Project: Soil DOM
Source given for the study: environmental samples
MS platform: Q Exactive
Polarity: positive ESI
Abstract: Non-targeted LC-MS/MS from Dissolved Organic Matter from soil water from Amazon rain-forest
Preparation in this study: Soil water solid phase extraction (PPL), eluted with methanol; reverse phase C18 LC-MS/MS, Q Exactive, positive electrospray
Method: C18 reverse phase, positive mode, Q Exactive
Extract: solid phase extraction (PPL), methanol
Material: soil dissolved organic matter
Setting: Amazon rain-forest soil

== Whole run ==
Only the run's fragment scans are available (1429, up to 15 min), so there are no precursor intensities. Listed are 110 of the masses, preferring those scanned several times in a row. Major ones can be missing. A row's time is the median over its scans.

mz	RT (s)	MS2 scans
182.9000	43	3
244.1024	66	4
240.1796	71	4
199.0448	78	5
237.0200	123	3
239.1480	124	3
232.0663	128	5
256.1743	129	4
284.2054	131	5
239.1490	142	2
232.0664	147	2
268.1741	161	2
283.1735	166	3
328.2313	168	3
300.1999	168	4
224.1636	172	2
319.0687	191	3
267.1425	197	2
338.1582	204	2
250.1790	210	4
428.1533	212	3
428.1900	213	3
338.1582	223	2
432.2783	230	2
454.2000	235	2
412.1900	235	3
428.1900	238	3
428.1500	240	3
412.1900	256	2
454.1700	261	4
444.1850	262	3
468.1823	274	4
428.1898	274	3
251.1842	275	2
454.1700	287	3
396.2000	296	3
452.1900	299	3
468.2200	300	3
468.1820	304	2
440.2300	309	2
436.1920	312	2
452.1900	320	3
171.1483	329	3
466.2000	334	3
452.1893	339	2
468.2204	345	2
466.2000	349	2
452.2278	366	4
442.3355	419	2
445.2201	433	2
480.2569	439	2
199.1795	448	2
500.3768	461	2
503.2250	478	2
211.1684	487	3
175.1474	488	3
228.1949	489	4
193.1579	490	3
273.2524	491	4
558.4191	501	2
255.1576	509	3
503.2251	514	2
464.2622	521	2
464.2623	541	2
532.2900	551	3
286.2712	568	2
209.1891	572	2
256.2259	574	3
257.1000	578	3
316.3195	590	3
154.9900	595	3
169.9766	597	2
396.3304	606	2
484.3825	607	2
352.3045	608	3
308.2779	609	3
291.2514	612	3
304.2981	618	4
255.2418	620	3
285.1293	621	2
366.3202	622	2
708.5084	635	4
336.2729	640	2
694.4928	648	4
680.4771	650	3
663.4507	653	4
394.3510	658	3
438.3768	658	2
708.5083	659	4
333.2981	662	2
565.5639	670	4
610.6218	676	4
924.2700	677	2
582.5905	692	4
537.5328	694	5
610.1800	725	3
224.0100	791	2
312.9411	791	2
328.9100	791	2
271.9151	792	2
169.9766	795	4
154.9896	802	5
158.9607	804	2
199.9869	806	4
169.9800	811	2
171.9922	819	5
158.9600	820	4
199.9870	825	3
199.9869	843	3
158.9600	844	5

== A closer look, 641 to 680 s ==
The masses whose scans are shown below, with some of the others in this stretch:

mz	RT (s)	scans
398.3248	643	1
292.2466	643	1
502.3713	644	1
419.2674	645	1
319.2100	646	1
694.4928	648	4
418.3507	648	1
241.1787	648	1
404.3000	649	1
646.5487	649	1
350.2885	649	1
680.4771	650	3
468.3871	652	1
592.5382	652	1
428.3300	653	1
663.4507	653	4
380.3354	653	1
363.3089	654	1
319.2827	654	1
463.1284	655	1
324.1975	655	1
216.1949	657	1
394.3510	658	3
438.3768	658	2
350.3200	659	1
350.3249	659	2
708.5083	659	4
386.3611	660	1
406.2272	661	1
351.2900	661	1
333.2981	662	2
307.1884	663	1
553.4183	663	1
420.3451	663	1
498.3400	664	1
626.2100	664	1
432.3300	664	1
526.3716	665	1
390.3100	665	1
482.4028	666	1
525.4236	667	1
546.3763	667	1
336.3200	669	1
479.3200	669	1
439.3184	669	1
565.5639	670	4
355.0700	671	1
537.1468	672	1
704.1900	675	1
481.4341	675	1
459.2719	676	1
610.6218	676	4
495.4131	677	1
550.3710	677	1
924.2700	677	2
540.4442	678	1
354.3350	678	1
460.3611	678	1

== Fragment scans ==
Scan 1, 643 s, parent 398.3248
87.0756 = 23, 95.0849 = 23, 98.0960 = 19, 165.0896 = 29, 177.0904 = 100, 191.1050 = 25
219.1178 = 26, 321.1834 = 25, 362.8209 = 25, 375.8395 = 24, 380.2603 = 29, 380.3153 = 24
Tentative composition C23H44NO4+. Estimated probability 0.86.
Annotated peaks: 380.3153 C23H42NO3+ (H2O lost); 191.1050 C12H15O2+; 177.0904 C11H13O2+; 165.0896 C10H13O2+; 98.0960 C6H12N+; 95.0849 C7H11+

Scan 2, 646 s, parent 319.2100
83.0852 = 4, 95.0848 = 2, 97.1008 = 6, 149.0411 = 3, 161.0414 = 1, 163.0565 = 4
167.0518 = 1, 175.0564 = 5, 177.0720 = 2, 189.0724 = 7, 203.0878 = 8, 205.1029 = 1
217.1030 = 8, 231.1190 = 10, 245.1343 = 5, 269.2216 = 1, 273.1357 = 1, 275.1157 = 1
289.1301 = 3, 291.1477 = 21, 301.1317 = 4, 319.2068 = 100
By mass alone: 97.1008 C7H13+, 95.0848 C7H11+, 83.0852 C6H11+.

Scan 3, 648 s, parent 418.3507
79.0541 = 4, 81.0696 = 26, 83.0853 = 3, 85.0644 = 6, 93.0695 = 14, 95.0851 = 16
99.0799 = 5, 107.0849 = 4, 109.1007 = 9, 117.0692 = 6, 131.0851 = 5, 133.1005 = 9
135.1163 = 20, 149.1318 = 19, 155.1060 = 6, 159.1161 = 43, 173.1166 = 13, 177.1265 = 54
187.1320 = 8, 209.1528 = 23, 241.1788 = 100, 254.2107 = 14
Tentative composition C23H48NO5+. This ion alone may not settle the call. Estimated probability 0.61.
Annotated peaks: 209.1528 C13H21O2+; 187.1320 C10H19O3+; 177.1265 C12H17O+; 173.1166 C9H17O3+; 159.1161 C12H15+; 155.1060 C9H15O2+; 149.1318 C11H17+; 135.1163 C10H15+; 133.1005 C10H13+; 131.0851 C10H11+; 117.0692 C9H9+; 109.1007 C8H13+; 107.0849 C8H11+; 99.0799 C6H11O+; 95.0851 C7H11+; 93.0695 C7H9+; 85.0644 C5H9O+; 81.0696 C6H9+; 79.0541 C6H7+

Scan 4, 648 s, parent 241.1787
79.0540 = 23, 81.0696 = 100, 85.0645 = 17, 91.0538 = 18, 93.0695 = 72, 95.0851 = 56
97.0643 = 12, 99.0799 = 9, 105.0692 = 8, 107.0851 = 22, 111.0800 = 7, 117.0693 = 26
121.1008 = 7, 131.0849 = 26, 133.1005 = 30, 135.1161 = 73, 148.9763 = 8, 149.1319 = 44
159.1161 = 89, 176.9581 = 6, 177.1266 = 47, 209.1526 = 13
Tentatively the lipid FA 12:2;O ethyl ester (C14H24O3, [M+H]+). Estimated probability 0.57.
Annotated peaks: 209.1526 C13H21O2+ (CH4O lost); 177.1266 C12H17O+; 159.1161 C12H15+; 149.1319 C11H17+ (C3H8O3 lost); 135.1161 C10H15+ (C4H10O3 lost); 131.0849 C10H11+; 121.1008 C9H13+ (C5H12O3 lost); 117.0693 C9H9+; 111.0800 C7H11O+ (C7H14O2 lost); 107.0851 C8H11+ (C6H14O3 lost); 105.0692 C8H9+; 99.0799 C6H11O+ (C8H14O2 lost); 97.0643 C6H9O+ (C8H16O2 lost); 95.0851 C7H11+ (C7H14O3 lost); 93.0695 C7H9+ (C7H16O3 lost); 91.0538 C7H7+; 85.0645 C5H9O+ (C9H16O2 lost); 81.0696 C6H9+ (C8H16O3 lost); 79.0540 C6H7+ (C8H18O3 lost)

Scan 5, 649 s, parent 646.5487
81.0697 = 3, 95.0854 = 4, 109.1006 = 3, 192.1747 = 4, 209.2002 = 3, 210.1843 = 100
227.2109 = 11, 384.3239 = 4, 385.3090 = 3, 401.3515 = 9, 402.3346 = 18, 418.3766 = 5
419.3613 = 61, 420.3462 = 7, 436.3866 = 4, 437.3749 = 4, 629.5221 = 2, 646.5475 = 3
Tentative composition C39H72N3O4+. Estimated probability 0.77.
Annotated peaks: 646.5475 C39H72N3O4+ (precursor); 436.3866 C26H50N3O2+; 420.3462 C26H46NO3+; 419.3613 C26H47N2O2+; 418.3766 C26H48N3O+; 402.3346 C26H44NO2+; 401.3515 C26H45N2O+; 227.2109 C13H27N2O+; 210.1843 C13H24NO+; 95.0854 C7H11+

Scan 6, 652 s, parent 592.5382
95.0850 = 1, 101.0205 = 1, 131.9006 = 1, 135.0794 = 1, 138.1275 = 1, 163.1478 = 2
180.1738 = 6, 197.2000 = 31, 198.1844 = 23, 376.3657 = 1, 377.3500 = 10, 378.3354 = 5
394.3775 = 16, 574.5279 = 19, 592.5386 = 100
Tentative composition C36H70N3O3+. Estimated probability 0.61.
Annotated peaks: 592.5386 C36H70N3O3+ (precursor); 574.5279 C36H68N3O2+ (H2O lost); 394.3775 C24H48N3O+ (C12H22O2 lost); 378.3354 C24H44NO2+; 377.3500 C24H45N2O+; 376.3657 C24H46N3+; 198.1844 C12H24NO+; 197.2000 C12H25N2+; 180.1738 C12H22N+; 163.1478 C12H19+
Ranked candidates for C36H69N3O3 [M+H]+: 1,14,27-triazacyclononatriacontane-2,15,28-trione, O=C1CCCCCCCCCCCNC(=O)CCCCCCCCCCCNC(=O)CCCCCCCCCCCN1, p=0.53; none of these, p=0.47

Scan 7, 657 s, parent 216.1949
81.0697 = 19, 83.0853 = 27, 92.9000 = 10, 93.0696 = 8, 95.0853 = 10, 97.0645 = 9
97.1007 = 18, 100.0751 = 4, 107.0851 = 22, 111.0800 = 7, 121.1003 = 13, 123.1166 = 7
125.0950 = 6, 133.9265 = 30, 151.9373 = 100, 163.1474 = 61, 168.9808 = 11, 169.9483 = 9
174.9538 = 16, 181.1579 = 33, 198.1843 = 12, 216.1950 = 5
Ion formula C12H26NO2+; adduct and structure open. Estimated probability 1.00.
Annotated peaks: 216.1950 C12H26NO2+ (precursor); 198.1843 C12H24NO+ (H2O lost); 181.1579 C12H21O+ (H2O + NH3 lost); 163.1474 C12H19+ (2 H2O + NH3 lost); 123.1166 C9H15+; 121.1003 C9H13+; 111.0800 C7H11O+; 107.0851 C8H11+; 97.1007 C7H13+ (C5H13NO2 lost); 97.0645 C6H9O+; 95.0853 C7H11+; 93.0696 C7H9+; 83.0853 C6H11+ (C6H15NO2 lost); 81.0697 C6H9+

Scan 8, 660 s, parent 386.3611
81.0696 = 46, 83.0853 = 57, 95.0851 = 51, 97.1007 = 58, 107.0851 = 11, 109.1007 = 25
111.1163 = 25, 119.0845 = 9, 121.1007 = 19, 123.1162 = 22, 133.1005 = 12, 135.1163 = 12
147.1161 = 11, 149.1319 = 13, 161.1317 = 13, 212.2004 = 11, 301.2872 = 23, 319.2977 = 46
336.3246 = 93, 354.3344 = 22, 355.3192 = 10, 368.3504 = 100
Ion C23H48NO3+, likely [M+H]+ of C23H47NO3; structure open. Estimated probability 0.88. Class: Fatty Acyls.
Annotated peaks: 368.3504 C23H46NO2+ (H2O lost); 355.3192 C22H43O3+ (CH5N lost); 354.3344 C22H44NO2+ (CH4O lost); 336.3246 C22H42NO+; 319.2977 C22H39O+; 301.2872 C22H37+; 212.2004 C13H26NO+ (C10H22O2 lost); 161.1317 C12H17+; 149.1319 C11H17+; 147.1161 C11H15+; 135.1163 C10H15+; 133.1005 C10H13+; 123.1162 C9H15+; 121.1007 C9H13+; 119.0845 C9H11+; 111.1163 C8H15+; 109.1007 C8H13+; 107.0851 C8H11+; 97.1007 C7H13+; 95.0851 C7H11+; 83.0853 C6H11+; 81.0696 C6H9+

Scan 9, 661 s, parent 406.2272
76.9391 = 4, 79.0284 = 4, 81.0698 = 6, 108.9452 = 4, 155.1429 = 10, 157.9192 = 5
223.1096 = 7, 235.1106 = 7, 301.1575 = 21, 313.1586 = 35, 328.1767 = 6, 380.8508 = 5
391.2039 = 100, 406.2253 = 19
By mass alone: 155.1429 C10H19O+, 81.0698 C6H9+.

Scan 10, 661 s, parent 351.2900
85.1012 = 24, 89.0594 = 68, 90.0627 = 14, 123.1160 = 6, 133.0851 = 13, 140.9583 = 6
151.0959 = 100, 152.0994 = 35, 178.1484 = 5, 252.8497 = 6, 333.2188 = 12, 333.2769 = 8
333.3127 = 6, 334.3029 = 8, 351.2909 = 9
By mass alone: 151.0959 C6H15O4+, 133.0851 C6H13O3+, 123.1160 C9H15+, 89.0594 C4H9O2+, 85.1012 C6H13+. Often a marker: 89.0594 (polyethylene glycol unit); isomers are possible.

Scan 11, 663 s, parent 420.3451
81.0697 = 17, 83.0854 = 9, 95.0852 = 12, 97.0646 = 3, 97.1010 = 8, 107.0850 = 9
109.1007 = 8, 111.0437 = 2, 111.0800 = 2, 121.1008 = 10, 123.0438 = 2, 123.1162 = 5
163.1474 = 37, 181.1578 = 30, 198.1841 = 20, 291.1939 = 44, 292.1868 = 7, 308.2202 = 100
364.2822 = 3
Ion C26H46NO3+, likely [M+H]+ of C26H45NO3; structure open. Estimated probability 0.85.
Annotated peaks: 308.2202 C18H30NO3+ (C8H16 lost); 291.1939 C18H27O3+ (C8H19N lost); 198.1841 C12H24NO+; 181.1578 C12H21O+; 163.1474 C12H19+; 123.1162 C9H15+; 121.1008 C9H13+; 109.1007 C8H13+; 107.0850 C8H11+; 97.1010 C7H13+; 95.0852 C7H11+; 83.0854 C6H11+; 81.0697 C6H9+

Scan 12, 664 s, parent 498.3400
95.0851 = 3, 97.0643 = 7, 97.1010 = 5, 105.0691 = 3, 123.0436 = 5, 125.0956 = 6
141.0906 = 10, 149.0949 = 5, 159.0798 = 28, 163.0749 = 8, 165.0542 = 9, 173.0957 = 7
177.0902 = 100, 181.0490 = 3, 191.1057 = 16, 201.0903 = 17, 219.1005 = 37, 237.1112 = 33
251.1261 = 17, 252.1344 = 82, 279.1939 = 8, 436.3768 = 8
Tentative composition C27H48NO7+. Estimated probability 0.79.
Annotated peaks: 279.1939 C17H27O3+; 252.1344 C14H20O4+•; 251.1261 C14H19O4+; 237.1112 C13H17O4+; 219.1005 C13H15O3+; 201.0903 C13H13O2+; 191.1057 C12H15O2+; 177.0902 C11H13O2+; 173.0957 C12H13O+; 165.0542 C9H9O3+; 163.0749 C10H11O2+; 159.0798 C11H11O+; 149.0949 C10H13O+; 141.0906 C8H13O2+; 125.0956 C8H13O+; 123.0436 C7H7O2+; 97.1010 C7H13+; 97.0643 C6H9O+

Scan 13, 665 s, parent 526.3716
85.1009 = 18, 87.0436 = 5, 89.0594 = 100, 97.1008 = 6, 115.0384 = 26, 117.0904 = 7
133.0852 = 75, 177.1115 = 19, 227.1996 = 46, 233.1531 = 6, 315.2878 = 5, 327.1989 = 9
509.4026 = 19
Ranked ion formulas (unconfirmed): C29H52NO7+, score 0.85. If C29H52NO7+: fragments: 315.2878 C19H39O3+, 233.1531 C15H21O2+, 227.1996 C14H27O2+, 117.0904 C6H13O2+, 115.0384 C5H7O3+, 97.1008 C7H13+, 87.0436 C4H7O2+, 85.1009 C6H13+.

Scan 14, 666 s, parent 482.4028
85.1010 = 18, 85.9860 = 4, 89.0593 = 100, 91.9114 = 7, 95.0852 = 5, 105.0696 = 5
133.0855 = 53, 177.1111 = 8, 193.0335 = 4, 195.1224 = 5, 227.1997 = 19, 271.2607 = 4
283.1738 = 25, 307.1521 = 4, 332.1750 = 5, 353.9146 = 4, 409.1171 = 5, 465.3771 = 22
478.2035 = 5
Ion C25H56NO7+, likely [M+NH4]+ of C25H52O7; structure open. Estimated probability 0.95. Class: Organooxygen compounds.
Annotated peaks: 465.3771 C25H53O7+ (NH3 lost); 283.1738 C12H27O7+ (C13H29N lost); 227.1997 C14H27O2+; 195.1224 C8H19O5+; 105.0696 C8H9+; 95.0852 C7H11+; 85.1010 C6H13+

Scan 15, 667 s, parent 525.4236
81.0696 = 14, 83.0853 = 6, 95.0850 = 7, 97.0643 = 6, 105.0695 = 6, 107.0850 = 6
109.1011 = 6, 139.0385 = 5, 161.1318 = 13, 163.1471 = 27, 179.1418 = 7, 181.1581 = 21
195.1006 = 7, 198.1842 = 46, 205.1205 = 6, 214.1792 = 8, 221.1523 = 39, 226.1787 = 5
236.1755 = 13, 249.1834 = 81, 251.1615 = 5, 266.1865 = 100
Tentative composition C30H57N2O5+. Estimated probability 0.53.
Annotated peaks: 266.1865 C16H26O3+•; 249.1834 C16H25O2+; 236.1755 C15H24O2+•; 226.1787 C13H24NO2+; 221.1523 C14H21O2+; 214.1792 C12H24NO2+; 205.1205 C13H17O2+; 198.1842 C12H24NO+; 195.1006 C11H15O3+; 181.1581 C12H21O+; 179.1418 C12H19O+; 163.1471 C12H19+; 161.1318 C12H17+; 139.0385 C7H7O3+; 109.1011 C8H13+; 107.0850 C8H11+; 105.0695 C8H9+; 97.0643 C6H9O+; 95.0850 C7H11+; 83.0853 C6H11+; 81.0696 C6H9+

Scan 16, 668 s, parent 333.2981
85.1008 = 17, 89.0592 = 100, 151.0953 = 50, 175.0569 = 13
Ion C19H41O4+, likely [M+H]+ of C19H40O4; structure open. Estimated probability 0.90. Class: Organooxygen compounds.
Annotated peaks: 151.0953 C6H15O4+ (C13H26 lost); 85.1008 C6H13+
Ranked candidates for C19H40O4 [M+H]+: 2-[2-(2-tridecoxyethoxy)ethoxy]ethanol, CCCCCCCCCCCCCOCCOCCOCCO, p=0.48; 2-[2-[2-(2-pentyloctoxy)ethoxy]ethoxy]ethanol, CCCCCCC(CCCCC)COCCOCCOCCO, p=0.06; 2-[2-(2-tridecan-5-yloxyethoxy)ethoxy]ethanol, CCCCCCCCC(CCCC)OCCOCCOCCO, p=0.04; 2-[2-(2-tridecan-6-yloxyethoxy)ethoxy]ethanol, CCCCCCCC(CCCCC)OCCOCCOCCO, p=0.04; none of these, p=0.38

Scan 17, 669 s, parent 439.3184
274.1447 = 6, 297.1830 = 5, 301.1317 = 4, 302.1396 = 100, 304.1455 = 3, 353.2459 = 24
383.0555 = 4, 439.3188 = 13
Tentative composition C29H43O3+. May be an in-source fragment. Much of the strong signal is not assigned to this ion.

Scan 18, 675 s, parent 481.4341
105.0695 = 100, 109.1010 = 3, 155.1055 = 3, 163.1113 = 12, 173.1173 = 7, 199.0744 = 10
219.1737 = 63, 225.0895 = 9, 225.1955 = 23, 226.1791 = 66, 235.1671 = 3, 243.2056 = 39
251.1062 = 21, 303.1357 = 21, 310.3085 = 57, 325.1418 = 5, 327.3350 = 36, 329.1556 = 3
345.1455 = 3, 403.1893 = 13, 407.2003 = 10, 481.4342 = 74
Ion C29H57N2O3+, likely [M+H]+ of C29H56N2O3; structure open. Estimated probability 0.80.
Annotated peaks: 481.4342 C29H57N2O3+ (precursor); 327.3350 C20H43N2O+ (C9H14O2 lost); 310.3085 C20H40NO+ (C9H17NO2 lost); 243.2056 C13H27N2O2+; 226.1791 C13H24NO2+; 225.1955 C13H25N2O+; 219.1737 C15H23O+; 173.1173 C9H17O3+; 163.1113 C11H15O+; 105.0695 C8H9+

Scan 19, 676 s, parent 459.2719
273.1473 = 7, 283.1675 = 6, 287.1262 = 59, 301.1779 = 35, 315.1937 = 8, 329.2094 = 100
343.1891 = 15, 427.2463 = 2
Ion formula C27H39O6+; adduct and structure open. Estimated probability 0.99.
Annotated peaks: 343.1891 C21H27O4+ (C6H12O2 lost); 329.2094 C21H29O3+ (C6H10O3 lost); 315.1937 C20H27O3+ (C7H12O3 lost); 301.1779 C19H25O3+ (C8H14O3 lost); 287.1262 C17H19O4+ (C10H20O2 lost); 283.1675 C19H23O2+ (C8H16O4 lost); 273.1473 C17H21O3+ (C10H18O3 lost)

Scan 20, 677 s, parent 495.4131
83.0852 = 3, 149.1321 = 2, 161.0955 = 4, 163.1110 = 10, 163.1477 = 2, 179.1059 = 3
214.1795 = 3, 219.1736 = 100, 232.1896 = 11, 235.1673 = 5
The ion is best explained as C29H55N2O4+.
Annotated peaks: 235.1673 C15H23O2+; 232.1896 C12H26NO3+; 219.1736 C15H23O+; 163.1110 C11H15O+

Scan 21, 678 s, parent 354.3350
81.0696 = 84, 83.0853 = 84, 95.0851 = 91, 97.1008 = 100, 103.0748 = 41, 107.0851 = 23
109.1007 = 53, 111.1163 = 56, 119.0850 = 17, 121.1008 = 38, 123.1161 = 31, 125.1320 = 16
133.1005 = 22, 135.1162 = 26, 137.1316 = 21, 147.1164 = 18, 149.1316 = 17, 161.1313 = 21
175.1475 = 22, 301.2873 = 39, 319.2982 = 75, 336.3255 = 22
Ion formula C22H44NO2+; adduct and structure open. Estimated probability 0.96.
Annotated peaks: 336.3255 C22H42NO+ (H2O lost); 319.2982 C22H39O+ (H2O + NH3 lost); 301.2873 C22H37+ (2 H2O + NH3 lost); 175.1475 C13H19+; 161.1313 C12H17+; 149.1316 C11H17+; 147.1164 C11H15+; 137.1316 C10H17+; 135.1162 C10H15+; 133.1005 C10H13+; 125.1320 C9H17+; 123.1161 C9H15+; 121.1008 C9H13+; 119.0850 C9H11+; 111.1163 C8H15+; 109.1007 C8H13+; 107.0851 C8H11+; 103.0748 C5H11O2+; 97.1008 C7H13+; 95.0851 C7H11+; 83.0853 C6H11+; 81.0696 C6H9+

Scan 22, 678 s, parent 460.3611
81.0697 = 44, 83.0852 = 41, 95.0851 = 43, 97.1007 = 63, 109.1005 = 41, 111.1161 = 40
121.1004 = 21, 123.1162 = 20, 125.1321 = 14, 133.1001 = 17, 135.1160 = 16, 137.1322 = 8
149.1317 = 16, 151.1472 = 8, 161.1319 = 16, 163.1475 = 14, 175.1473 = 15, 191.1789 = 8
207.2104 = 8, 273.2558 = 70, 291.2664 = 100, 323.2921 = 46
Ion C25H50NO6+, likely [M+NH4]+ of C25H46O6; structure open. Estimated probability 0.99. Class: Fatty Acyls.
Annotated peaks: 323.2921 C21H39O2+ (C4H11NO4 lost); 207.2104 C15H27+; 191.1789 C14H23+; 175.1473 C13H19+; 163.1475 C12H19+; 161.1319 C12H17+; 151.1472 C11H19+; 149.1317 C11H17+; 137.1322 C10H17+; 135.1160 C10H15+; 133.1001 C10H13+; 125.1321 C9H17+; 123.1162 C9H15+; 121.1004 C9H13+; 111.1161 C8H15+; 109.1005 C8H13+; 97.1007 C7H13+; 95.0851 C7H11+; 83.0852 C6H11+; 81.0697 C6H9+

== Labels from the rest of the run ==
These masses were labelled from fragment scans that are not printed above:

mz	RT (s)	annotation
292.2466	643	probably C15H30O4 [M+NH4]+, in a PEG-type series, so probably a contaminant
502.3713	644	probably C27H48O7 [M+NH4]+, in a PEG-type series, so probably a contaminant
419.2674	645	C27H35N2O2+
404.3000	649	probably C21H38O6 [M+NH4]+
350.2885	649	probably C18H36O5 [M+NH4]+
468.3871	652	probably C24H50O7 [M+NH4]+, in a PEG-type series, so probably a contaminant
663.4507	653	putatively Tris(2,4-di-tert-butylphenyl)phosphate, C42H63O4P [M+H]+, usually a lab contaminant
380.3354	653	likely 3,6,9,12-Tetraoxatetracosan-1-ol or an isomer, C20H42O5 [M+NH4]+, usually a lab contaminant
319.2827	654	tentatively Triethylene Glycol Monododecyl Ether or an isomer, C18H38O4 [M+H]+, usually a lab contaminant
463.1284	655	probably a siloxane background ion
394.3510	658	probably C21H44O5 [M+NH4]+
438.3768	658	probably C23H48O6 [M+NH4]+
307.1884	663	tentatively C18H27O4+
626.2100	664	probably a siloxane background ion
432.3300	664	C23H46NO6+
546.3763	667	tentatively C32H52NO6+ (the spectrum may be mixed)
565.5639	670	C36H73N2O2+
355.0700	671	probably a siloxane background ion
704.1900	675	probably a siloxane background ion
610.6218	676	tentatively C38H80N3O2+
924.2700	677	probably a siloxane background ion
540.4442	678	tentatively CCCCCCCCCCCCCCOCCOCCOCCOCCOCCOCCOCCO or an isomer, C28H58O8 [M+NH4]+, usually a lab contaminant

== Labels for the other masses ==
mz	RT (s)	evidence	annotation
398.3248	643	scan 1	tentatively C23H44NO4+
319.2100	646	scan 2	unassigned
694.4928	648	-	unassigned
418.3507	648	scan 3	tentatively C23H48NO5+
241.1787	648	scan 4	tentatively FA 12:2;O ethyl ester, C14H24O3 [M+H]+
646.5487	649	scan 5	tentatively C39H72N3O4+
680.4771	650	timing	probably [M+NH4]+ of the molecule that gives 663.4507 (putatively Tris(2,4-di-tert-butylphenyl)phosphate), usually a lab contaminant
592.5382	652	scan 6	tentatively C36H70N3O3+
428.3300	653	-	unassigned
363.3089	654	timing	probably [M+H]+ of the molecule that gives 380.3354 (likely 3,6,9,12-Tetraoxatetracosan-1-ol or an isomer), usually a lab contaminant
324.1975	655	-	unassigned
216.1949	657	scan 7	C12H26NO2+
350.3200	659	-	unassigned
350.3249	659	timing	probably [M+NH4]+ of the molecule that gives 333.2981 (C19H40O4)
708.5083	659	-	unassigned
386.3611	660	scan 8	probably C23H47NO3 [M+H]+
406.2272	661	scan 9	unassigned
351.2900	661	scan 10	unassigned
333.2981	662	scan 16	probably C19H40O4 [M+H]+
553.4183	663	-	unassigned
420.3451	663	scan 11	probably C26H45NO3 [M+H]+
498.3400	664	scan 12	tentatively C27H48NO7+
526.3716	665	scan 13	unassigned
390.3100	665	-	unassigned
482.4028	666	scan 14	probably C25H52O7 [M+NH4]+
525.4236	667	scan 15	tentatively C30H57N2O5+
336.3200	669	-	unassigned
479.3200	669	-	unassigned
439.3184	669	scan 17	tentatively C29H43O3+ (the spectrum may be mixed)
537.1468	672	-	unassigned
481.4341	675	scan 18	probably C29H56N2O3 [M+H]+
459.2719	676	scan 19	C27H39O6+
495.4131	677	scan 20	C29H55N2O4+
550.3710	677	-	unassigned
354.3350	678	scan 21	C22H44NO2+
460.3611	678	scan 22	probably C25H46O6 [M+NH4]+

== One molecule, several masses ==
- At 653 s, 2 masses probably come from one molecule, putatively Tris(2,4-di-tert-butylphenyl)phosphate (C42H63O4P), usually a lab contaminant: 663.4507 [M+H]+ and 680.4771 [M+NH4]+.
- At 653 s, 2 masses probably come from one molecule, likely 3,6,9,12-Tetraoxatetracosan-1-ol or an isomer (C20H42O5), usually a lab contaminant: 380.3354 [M+NH4]+ and 363.3089 [M+H]+.
- At 662 s, 2 masses probably come from one molecule, C19H40O4: 333.2981 [M+H]+ and 350.3249 [M+NH4]+.